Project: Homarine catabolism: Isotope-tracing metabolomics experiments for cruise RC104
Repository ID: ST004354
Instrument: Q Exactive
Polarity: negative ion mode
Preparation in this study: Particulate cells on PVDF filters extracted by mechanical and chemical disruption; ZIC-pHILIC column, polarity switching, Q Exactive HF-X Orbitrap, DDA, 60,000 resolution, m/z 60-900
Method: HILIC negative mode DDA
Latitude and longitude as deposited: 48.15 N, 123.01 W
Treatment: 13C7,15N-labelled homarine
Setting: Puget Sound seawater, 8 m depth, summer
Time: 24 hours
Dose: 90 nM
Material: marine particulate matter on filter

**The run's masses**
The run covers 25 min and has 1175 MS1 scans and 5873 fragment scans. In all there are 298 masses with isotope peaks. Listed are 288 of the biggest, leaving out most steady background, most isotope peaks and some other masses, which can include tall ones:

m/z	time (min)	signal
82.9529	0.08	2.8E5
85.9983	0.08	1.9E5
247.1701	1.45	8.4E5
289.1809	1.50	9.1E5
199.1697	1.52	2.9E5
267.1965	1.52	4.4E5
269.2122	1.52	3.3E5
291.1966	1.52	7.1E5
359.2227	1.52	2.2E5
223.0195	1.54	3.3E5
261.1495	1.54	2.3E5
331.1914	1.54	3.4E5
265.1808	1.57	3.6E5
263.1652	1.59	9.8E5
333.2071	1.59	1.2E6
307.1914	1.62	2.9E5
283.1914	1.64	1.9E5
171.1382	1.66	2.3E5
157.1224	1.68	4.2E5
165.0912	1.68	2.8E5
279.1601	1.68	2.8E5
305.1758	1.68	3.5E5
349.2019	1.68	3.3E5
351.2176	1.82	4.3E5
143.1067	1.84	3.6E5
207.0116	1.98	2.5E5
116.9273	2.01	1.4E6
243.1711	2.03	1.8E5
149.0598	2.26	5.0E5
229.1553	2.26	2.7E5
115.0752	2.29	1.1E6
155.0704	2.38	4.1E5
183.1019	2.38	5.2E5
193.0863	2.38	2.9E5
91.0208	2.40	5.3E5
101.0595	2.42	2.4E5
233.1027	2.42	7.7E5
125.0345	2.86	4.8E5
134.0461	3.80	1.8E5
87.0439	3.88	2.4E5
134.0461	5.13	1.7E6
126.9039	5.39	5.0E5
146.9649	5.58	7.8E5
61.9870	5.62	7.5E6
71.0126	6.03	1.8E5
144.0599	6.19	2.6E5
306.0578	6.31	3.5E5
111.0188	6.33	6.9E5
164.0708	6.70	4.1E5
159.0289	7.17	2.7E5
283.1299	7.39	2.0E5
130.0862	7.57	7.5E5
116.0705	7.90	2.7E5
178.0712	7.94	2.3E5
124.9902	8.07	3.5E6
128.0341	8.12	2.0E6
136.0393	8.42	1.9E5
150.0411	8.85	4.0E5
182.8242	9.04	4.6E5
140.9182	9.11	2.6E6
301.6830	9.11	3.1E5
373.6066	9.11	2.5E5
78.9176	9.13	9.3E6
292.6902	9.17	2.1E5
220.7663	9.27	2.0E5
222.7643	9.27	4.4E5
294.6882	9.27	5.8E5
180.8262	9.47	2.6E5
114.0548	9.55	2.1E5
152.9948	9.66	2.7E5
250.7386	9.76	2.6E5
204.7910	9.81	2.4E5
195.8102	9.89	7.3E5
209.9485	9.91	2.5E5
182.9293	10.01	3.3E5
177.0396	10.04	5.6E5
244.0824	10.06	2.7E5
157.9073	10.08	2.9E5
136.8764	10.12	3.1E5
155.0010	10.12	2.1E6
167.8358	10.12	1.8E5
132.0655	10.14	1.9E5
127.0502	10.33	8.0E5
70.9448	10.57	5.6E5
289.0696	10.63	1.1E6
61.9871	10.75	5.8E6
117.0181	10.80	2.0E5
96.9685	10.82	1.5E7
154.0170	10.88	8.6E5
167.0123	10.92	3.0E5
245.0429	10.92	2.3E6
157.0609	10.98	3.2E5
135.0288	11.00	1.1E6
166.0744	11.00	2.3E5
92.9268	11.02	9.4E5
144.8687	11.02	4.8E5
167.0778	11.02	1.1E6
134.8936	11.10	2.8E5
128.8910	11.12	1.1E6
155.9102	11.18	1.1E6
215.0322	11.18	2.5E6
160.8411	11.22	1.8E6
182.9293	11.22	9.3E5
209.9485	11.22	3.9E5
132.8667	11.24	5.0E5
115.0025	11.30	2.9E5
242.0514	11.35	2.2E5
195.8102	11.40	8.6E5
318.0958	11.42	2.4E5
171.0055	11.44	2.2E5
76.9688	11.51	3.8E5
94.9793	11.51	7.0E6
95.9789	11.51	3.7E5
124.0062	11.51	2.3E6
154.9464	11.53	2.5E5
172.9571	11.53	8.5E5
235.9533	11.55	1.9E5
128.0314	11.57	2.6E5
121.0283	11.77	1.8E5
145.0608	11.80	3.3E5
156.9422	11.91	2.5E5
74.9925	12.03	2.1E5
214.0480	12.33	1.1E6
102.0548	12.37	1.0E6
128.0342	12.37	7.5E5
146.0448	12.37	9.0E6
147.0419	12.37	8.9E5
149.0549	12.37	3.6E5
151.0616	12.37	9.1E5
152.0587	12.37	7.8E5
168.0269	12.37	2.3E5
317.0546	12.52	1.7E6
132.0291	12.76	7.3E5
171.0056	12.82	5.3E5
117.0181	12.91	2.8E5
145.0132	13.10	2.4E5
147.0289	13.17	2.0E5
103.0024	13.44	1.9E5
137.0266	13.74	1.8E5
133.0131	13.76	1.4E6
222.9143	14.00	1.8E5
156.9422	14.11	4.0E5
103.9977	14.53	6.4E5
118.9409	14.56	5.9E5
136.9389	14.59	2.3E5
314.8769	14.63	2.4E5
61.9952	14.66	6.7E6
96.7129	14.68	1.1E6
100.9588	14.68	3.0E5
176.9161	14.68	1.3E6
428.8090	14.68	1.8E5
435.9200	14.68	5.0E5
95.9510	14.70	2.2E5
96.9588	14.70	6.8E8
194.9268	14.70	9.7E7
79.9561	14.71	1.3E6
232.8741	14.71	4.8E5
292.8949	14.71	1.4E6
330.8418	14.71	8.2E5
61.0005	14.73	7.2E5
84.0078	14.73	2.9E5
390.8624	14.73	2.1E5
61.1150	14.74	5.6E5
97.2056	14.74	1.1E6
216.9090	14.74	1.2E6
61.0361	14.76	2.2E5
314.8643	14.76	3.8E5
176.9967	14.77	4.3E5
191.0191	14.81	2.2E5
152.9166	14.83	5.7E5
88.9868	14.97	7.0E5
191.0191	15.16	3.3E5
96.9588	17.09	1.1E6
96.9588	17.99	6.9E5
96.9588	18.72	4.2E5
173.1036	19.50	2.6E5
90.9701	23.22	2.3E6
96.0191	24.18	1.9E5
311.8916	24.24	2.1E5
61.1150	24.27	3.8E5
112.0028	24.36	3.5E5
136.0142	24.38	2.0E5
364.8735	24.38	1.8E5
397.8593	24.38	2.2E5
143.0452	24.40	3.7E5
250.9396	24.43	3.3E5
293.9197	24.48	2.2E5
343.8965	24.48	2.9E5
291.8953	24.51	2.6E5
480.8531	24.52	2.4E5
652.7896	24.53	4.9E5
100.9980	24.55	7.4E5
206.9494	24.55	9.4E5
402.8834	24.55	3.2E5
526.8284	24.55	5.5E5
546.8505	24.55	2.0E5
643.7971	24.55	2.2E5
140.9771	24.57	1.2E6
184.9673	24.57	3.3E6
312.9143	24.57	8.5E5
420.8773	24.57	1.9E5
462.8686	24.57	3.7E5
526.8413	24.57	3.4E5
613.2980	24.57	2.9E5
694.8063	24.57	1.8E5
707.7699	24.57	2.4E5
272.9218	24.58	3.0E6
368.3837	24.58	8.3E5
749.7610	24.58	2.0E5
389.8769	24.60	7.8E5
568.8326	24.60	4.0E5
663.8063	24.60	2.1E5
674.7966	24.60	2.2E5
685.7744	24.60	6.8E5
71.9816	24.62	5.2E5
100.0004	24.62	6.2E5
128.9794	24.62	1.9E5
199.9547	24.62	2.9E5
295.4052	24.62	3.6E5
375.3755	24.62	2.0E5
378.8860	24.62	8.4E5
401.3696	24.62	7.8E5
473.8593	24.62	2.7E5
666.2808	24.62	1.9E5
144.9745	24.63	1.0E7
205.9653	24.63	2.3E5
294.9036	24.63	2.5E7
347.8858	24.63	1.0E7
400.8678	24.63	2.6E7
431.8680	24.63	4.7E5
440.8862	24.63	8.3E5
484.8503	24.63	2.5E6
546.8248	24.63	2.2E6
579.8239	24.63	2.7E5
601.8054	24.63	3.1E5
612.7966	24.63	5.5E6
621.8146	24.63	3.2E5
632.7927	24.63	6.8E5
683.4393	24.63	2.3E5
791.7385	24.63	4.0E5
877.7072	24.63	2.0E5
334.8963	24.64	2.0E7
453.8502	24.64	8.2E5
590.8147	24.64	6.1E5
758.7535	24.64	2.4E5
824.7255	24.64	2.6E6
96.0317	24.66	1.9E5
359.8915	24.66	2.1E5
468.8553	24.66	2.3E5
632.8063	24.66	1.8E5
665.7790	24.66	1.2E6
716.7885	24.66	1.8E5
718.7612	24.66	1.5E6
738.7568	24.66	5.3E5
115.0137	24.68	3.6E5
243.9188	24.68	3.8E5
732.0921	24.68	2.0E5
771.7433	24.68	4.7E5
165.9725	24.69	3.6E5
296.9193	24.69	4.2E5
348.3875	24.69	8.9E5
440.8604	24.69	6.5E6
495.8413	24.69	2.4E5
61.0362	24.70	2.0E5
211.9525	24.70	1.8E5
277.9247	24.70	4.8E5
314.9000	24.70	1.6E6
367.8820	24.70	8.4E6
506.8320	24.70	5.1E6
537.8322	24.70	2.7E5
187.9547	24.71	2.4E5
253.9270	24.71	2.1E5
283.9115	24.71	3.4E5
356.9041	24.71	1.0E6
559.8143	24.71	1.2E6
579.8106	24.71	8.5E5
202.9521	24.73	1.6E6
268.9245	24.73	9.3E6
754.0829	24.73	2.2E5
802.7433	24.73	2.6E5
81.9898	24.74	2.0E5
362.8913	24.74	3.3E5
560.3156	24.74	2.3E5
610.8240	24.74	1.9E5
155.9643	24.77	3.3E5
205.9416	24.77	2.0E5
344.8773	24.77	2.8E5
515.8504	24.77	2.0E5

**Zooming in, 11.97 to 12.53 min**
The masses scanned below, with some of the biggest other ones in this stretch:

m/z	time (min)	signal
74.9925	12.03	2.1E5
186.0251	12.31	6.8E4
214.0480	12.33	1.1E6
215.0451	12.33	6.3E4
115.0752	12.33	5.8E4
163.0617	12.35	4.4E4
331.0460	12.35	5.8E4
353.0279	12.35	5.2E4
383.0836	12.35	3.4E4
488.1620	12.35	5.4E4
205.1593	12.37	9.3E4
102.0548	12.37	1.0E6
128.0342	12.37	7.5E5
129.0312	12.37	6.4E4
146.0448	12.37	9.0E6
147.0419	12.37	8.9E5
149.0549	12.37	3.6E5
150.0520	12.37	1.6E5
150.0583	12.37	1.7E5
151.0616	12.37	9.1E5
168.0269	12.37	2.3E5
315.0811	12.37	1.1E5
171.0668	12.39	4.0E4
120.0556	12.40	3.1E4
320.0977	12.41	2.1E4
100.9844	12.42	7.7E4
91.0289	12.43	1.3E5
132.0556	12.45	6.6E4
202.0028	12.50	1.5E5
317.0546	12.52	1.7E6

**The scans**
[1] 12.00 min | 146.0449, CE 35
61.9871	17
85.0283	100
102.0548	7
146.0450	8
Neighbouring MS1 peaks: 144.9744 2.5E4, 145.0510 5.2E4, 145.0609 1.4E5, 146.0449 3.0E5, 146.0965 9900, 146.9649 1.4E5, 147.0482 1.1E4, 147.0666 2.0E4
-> Ion formula C5H8NO4-; adduct and structure open.
Annotated peaks:
  85.0283 C4H5O2- (CH3NO2 lost)
  102.0548 C4H8NO2- (CO2 lost)
  146.0450 precursor

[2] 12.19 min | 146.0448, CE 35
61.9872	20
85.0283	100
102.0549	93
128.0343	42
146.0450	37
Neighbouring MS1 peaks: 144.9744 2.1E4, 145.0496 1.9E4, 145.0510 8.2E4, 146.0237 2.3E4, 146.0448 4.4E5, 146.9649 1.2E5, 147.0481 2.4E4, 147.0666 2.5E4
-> Ion formula C5H8NO4-; adduct and structure open.
Annotated peaks:
  85.0283 C4H5O2- (CH3NO2 lost)
  102.0549 C4H8NO2- (CO2 lost)
  128.0343 C5H6NO3- (H2O lost)
  146.0450 precursor

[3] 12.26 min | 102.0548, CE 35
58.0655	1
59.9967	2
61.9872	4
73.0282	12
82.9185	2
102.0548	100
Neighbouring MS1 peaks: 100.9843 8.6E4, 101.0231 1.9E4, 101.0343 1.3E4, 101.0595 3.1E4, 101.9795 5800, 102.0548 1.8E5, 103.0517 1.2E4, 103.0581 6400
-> Comes out with scan 2, which has this ion among its fragments, so it may be a piece formed before the scan. Without that clue: Losses from the precursor: CO2 to 58.0655. By mass alone: 73.0282 C3H5O2-, 58.0655 C3H8N-.

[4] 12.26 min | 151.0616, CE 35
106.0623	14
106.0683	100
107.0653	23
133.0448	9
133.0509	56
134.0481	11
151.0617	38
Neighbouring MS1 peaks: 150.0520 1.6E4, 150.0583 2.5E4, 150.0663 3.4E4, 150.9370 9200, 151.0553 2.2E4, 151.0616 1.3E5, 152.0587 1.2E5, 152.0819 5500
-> Losses from the precursor: H2O to 133.0509. By mass alone: 133.0509 C6H5N4-.

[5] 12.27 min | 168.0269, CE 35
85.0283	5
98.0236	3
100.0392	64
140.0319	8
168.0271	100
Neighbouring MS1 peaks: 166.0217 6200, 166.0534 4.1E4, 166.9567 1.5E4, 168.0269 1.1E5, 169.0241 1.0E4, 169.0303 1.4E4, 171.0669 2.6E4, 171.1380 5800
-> Ion C5H7NNaO4-, likely [M+Na-2H]- of C5H9NO4; structure open. This ion alone may not settle the call.
Annotated peaks:
  85.0283 C4H5O2- (CH2NNaO2 lost)
  98.0236 C4H4NO2- (CH3NaO2 lost)
  100.0392 C4H6NO2- (CHNaO2 lost)
  140.0319 C4H7NNaO3- (CO lost)
  168.0271 precursor

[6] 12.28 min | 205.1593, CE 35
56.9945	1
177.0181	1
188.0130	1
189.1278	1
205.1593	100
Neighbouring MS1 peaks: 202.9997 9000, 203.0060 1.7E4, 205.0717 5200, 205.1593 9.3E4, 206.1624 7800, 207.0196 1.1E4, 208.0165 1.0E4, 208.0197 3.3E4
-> Best ion formula, uncertain: C14H21O-.

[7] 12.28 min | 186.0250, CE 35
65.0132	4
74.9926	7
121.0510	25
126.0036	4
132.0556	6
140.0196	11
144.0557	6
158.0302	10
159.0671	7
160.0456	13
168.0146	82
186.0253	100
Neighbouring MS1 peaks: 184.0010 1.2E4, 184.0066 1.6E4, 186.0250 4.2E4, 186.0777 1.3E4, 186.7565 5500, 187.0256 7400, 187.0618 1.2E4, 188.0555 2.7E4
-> No confident match or formula.

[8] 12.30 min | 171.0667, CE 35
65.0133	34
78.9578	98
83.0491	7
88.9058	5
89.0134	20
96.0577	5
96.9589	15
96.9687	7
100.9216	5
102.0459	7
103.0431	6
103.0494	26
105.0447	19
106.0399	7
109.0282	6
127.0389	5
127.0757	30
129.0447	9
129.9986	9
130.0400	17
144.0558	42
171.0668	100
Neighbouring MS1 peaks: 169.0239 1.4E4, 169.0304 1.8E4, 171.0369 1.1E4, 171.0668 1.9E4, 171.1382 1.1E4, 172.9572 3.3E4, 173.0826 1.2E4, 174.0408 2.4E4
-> Best ion formula, uncertain: C9H7N4-. The call may need more than this one scan. The spectrum may be mixed.

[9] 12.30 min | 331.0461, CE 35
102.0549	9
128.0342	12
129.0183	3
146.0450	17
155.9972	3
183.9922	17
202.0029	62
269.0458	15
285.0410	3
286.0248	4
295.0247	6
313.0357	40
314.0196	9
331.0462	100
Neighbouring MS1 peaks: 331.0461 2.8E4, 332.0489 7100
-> Losses from the precursor: C5H7NO3 to 202.0029. By mass alone: 128.0342 C5H6NO3-, 102.0549 C4H8NO2-.

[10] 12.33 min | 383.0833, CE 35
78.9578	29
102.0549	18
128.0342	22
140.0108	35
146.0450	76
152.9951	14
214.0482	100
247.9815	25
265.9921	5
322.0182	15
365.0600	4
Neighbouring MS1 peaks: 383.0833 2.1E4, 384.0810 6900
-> By mass alone: 128.0342 C5H6NO3-, 102.0549 C4H8NO2-.

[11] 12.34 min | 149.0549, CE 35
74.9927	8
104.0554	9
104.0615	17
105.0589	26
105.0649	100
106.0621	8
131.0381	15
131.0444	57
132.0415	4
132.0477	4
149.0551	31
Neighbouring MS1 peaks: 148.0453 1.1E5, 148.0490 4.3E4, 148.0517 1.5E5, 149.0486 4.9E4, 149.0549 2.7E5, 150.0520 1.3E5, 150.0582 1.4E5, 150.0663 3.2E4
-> Losses from the precursor: H2O to 131.0444, CO2 to 105.0649.

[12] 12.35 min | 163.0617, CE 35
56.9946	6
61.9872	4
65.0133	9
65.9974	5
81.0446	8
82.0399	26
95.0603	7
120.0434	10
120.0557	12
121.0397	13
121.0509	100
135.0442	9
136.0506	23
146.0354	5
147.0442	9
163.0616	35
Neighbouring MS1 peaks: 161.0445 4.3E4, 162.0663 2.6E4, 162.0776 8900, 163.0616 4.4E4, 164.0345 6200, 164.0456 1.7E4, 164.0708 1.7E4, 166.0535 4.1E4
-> Ion formula C7H7N4O-; adduct and structure open. A better scan would help confirm this.
Annotated peaks:
  65.0133 C3HN2- (C4H6N2O lost)
  65.9974 C3NO- (C4H7N3 lost)
  81.0446 C4H5N2- (C3H2N2O lost)
  82.0399 C3H4N3- (C4H3NO lost)
  95.0603 C5H7N2- (C2N2O lost)
  120.0557 C6H6N3- (HNCO lost)
  121.0397 C6H5N2O- (CH2N2 lost)
  121.0509 C5H5N4- (C2H2O lost)
  136.0506 C6H6N3O- (HCN lost)
  146.0354 C7H4N3O- (NH3 lost)
  163.0616 precursor

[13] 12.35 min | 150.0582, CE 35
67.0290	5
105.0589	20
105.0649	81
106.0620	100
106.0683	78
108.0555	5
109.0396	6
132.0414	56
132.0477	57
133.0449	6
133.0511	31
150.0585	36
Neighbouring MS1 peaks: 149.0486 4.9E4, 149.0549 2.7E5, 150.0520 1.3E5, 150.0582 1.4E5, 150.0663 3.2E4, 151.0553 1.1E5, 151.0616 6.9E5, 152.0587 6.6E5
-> Losses from the precursor: CO2 to 106.0683. The spectrum may be mixed.

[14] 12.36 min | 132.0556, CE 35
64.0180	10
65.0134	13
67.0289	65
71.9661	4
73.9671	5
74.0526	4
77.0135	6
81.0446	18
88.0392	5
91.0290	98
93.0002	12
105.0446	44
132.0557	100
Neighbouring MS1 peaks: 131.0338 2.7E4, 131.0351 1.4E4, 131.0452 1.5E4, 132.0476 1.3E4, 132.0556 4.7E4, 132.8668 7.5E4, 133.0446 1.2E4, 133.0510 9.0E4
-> Losses from the precursor: HCN to 105.0446. By mass alone: 105.0446 C6H5N2-, 91.0290 C5H3N2-, 64.0180 C4H2N-.

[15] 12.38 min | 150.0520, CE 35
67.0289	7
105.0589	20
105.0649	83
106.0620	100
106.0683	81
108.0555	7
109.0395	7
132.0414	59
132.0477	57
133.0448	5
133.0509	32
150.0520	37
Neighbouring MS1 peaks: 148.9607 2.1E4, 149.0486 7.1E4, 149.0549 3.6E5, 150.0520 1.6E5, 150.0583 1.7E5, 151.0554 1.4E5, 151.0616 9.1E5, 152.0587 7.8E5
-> Losses from the precursor: H2O to 132.0414, CO2 to 106.0620. By mass alone: 133.0509 C6H5N4-, 109.0395 C5H5N2O-, 108.0555 C5H6N3-. The spectrum may be mixed.

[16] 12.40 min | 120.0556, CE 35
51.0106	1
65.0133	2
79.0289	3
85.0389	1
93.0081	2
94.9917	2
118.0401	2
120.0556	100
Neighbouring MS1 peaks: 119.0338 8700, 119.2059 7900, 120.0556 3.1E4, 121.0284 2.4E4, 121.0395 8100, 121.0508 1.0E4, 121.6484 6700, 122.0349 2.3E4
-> Ion C6H6N3-, likely [M-H]- of C6H7N3; structure open.

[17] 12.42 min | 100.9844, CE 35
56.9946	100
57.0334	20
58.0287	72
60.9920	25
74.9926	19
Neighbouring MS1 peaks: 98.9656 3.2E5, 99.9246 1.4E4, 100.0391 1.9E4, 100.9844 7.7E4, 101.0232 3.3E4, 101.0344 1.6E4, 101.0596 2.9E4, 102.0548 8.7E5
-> Losses from the precursor: CO2 to 56.9946. The spectrum may be mixed.

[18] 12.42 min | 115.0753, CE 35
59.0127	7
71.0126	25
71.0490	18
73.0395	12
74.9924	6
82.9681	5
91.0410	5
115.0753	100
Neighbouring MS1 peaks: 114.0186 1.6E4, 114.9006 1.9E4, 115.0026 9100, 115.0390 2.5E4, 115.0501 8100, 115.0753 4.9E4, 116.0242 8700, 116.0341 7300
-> By mass alone: 73.0395 C2H5N2O-, 71.0126 C3H3O2-, 59.0127 C2H3O2-. The spectrum may be mixed.

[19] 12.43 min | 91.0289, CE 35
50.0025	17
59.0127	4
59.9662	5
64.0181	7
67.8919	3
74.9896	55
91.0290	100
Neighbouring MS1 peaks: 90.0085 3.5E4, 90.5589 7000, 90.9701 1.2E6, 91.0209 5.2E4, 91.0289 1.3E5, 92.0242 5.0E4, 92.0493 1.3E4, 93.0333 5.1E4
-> By mass alone: 64.0181 C4H2N-. The spectrum may be mixed.

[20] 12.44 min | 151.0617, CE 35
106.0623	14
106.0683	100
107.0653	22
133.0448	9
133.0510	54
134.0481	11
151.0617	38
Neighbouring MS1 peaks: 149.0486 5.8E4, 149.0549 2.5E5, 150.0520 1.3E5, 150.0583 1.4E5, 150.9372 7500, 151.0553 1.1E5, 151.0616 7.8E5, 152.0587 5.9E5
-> Losses from the precursor: H2O to 133.0510. By mass alone: 133.0510 C6H5N4-.

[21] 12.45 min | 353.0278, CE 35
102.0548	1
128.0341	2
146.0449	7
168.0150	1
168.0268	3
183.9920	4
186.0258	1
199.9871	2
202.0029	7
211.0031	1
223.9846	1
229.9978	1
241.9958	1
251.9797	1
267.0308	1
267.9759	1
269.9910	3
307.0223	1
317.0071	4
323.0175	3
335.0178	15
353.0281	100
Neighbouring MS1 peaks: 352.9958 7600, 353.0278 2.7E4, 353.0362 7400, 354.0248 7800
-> By mass alone: 128.0341 C5H6NO3-, 102.0548 C4H8NO2-.

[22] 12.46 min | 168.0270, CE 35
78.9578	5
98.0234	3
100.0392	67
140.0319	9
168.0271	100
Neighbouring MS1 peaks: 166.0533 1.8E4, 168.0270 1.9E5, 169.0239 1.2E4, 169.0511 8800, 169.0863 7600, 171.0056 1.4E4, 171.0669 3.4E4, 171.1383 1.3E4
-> Probably not a sample metabolite as such: salt cluster ion, C5H7NO4Na-.

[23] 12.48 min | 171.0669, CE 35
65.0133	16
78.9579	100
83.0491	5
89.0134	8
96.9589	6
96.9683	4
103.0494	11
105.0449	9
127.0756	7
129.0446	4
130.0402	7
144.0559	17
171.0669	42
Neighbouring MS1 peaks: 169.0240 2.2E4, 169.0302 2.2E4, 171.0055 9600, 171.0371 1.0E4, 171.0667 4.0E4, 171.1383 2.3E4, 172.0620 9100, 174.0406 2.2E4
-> Best ion formula, uncertain: C9H7N4-. The call may need more than this one scan. The spectrum may be mixed.

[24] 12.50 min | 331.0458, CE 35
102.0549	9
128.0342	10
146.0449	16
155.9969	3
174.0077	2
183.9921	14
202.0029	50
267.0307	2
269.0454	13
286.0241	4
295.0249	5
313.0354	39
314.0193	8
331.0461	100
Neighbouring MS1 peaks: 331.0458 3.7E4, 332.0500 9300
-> By mass alone: 128.0342 C5H6NO3-, 102.0549 C4H8NO2-.

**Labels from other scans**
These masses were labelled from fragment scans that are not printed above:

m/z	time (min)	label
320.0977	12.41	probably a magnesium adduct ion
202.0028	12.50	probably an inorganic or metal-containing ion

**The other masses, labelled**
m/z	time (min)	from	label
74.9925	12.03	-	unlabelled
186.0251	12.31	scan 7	unlabelled
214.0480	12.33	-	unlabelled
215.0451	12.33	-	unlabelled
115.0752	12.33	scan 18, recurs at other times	unlabelled (perhaps background, or a peak's tail)
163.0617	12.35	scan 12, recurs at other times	probably C7H7N4O- (perhaps background, or a peak's tail)
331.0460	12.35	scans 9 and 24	unlabelled
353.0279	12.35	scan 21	unlabelled
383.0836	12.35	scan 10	unlabelled
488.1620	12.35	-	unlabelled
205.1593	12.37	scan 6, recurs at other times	tentatively C14H21O- (perhaps background, or a peak's tail)
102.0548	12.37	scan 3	unlabelled
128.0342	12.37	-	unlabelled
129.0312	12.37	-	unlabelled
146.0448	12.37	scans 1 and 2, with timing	probably [M-H]- of the molecule that gives 168.0269 (C5H9NO4)
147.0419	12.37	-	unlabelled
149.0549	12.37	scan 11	unlabelled
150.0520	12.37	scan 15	unlabelled
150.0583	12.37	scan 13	unlabelled
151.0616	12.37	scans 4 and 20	unlabelled
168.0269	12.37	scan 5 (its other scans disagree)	probably C5H9NO4 [M+Na-2H]-
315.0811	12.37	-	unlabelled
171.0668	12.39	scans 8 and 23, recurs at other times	tentatively C9H7N4- (the spectrum may be mixed) (perhaps background, or a peak's tail)
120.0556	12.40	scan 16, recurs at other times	probably C6H7N3 [M-H]- (perhaps background, or a peak's tail)
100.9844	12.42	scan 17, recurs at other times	unlabelled (perhaps background, or a peak's tail)
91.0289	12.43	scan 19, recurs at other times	unlabelled (perhaps background, or a peak's tail)
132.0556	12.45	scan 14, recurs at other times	unlabelled (perhaps background, or a peak's tail)
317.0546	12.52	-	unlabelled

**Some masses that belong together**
- At 12.37 min, 2 masses probably come from one molecule, C5H9NO4: 168.0269 [M+Na-2H]- and 146.0448 [M-H]-.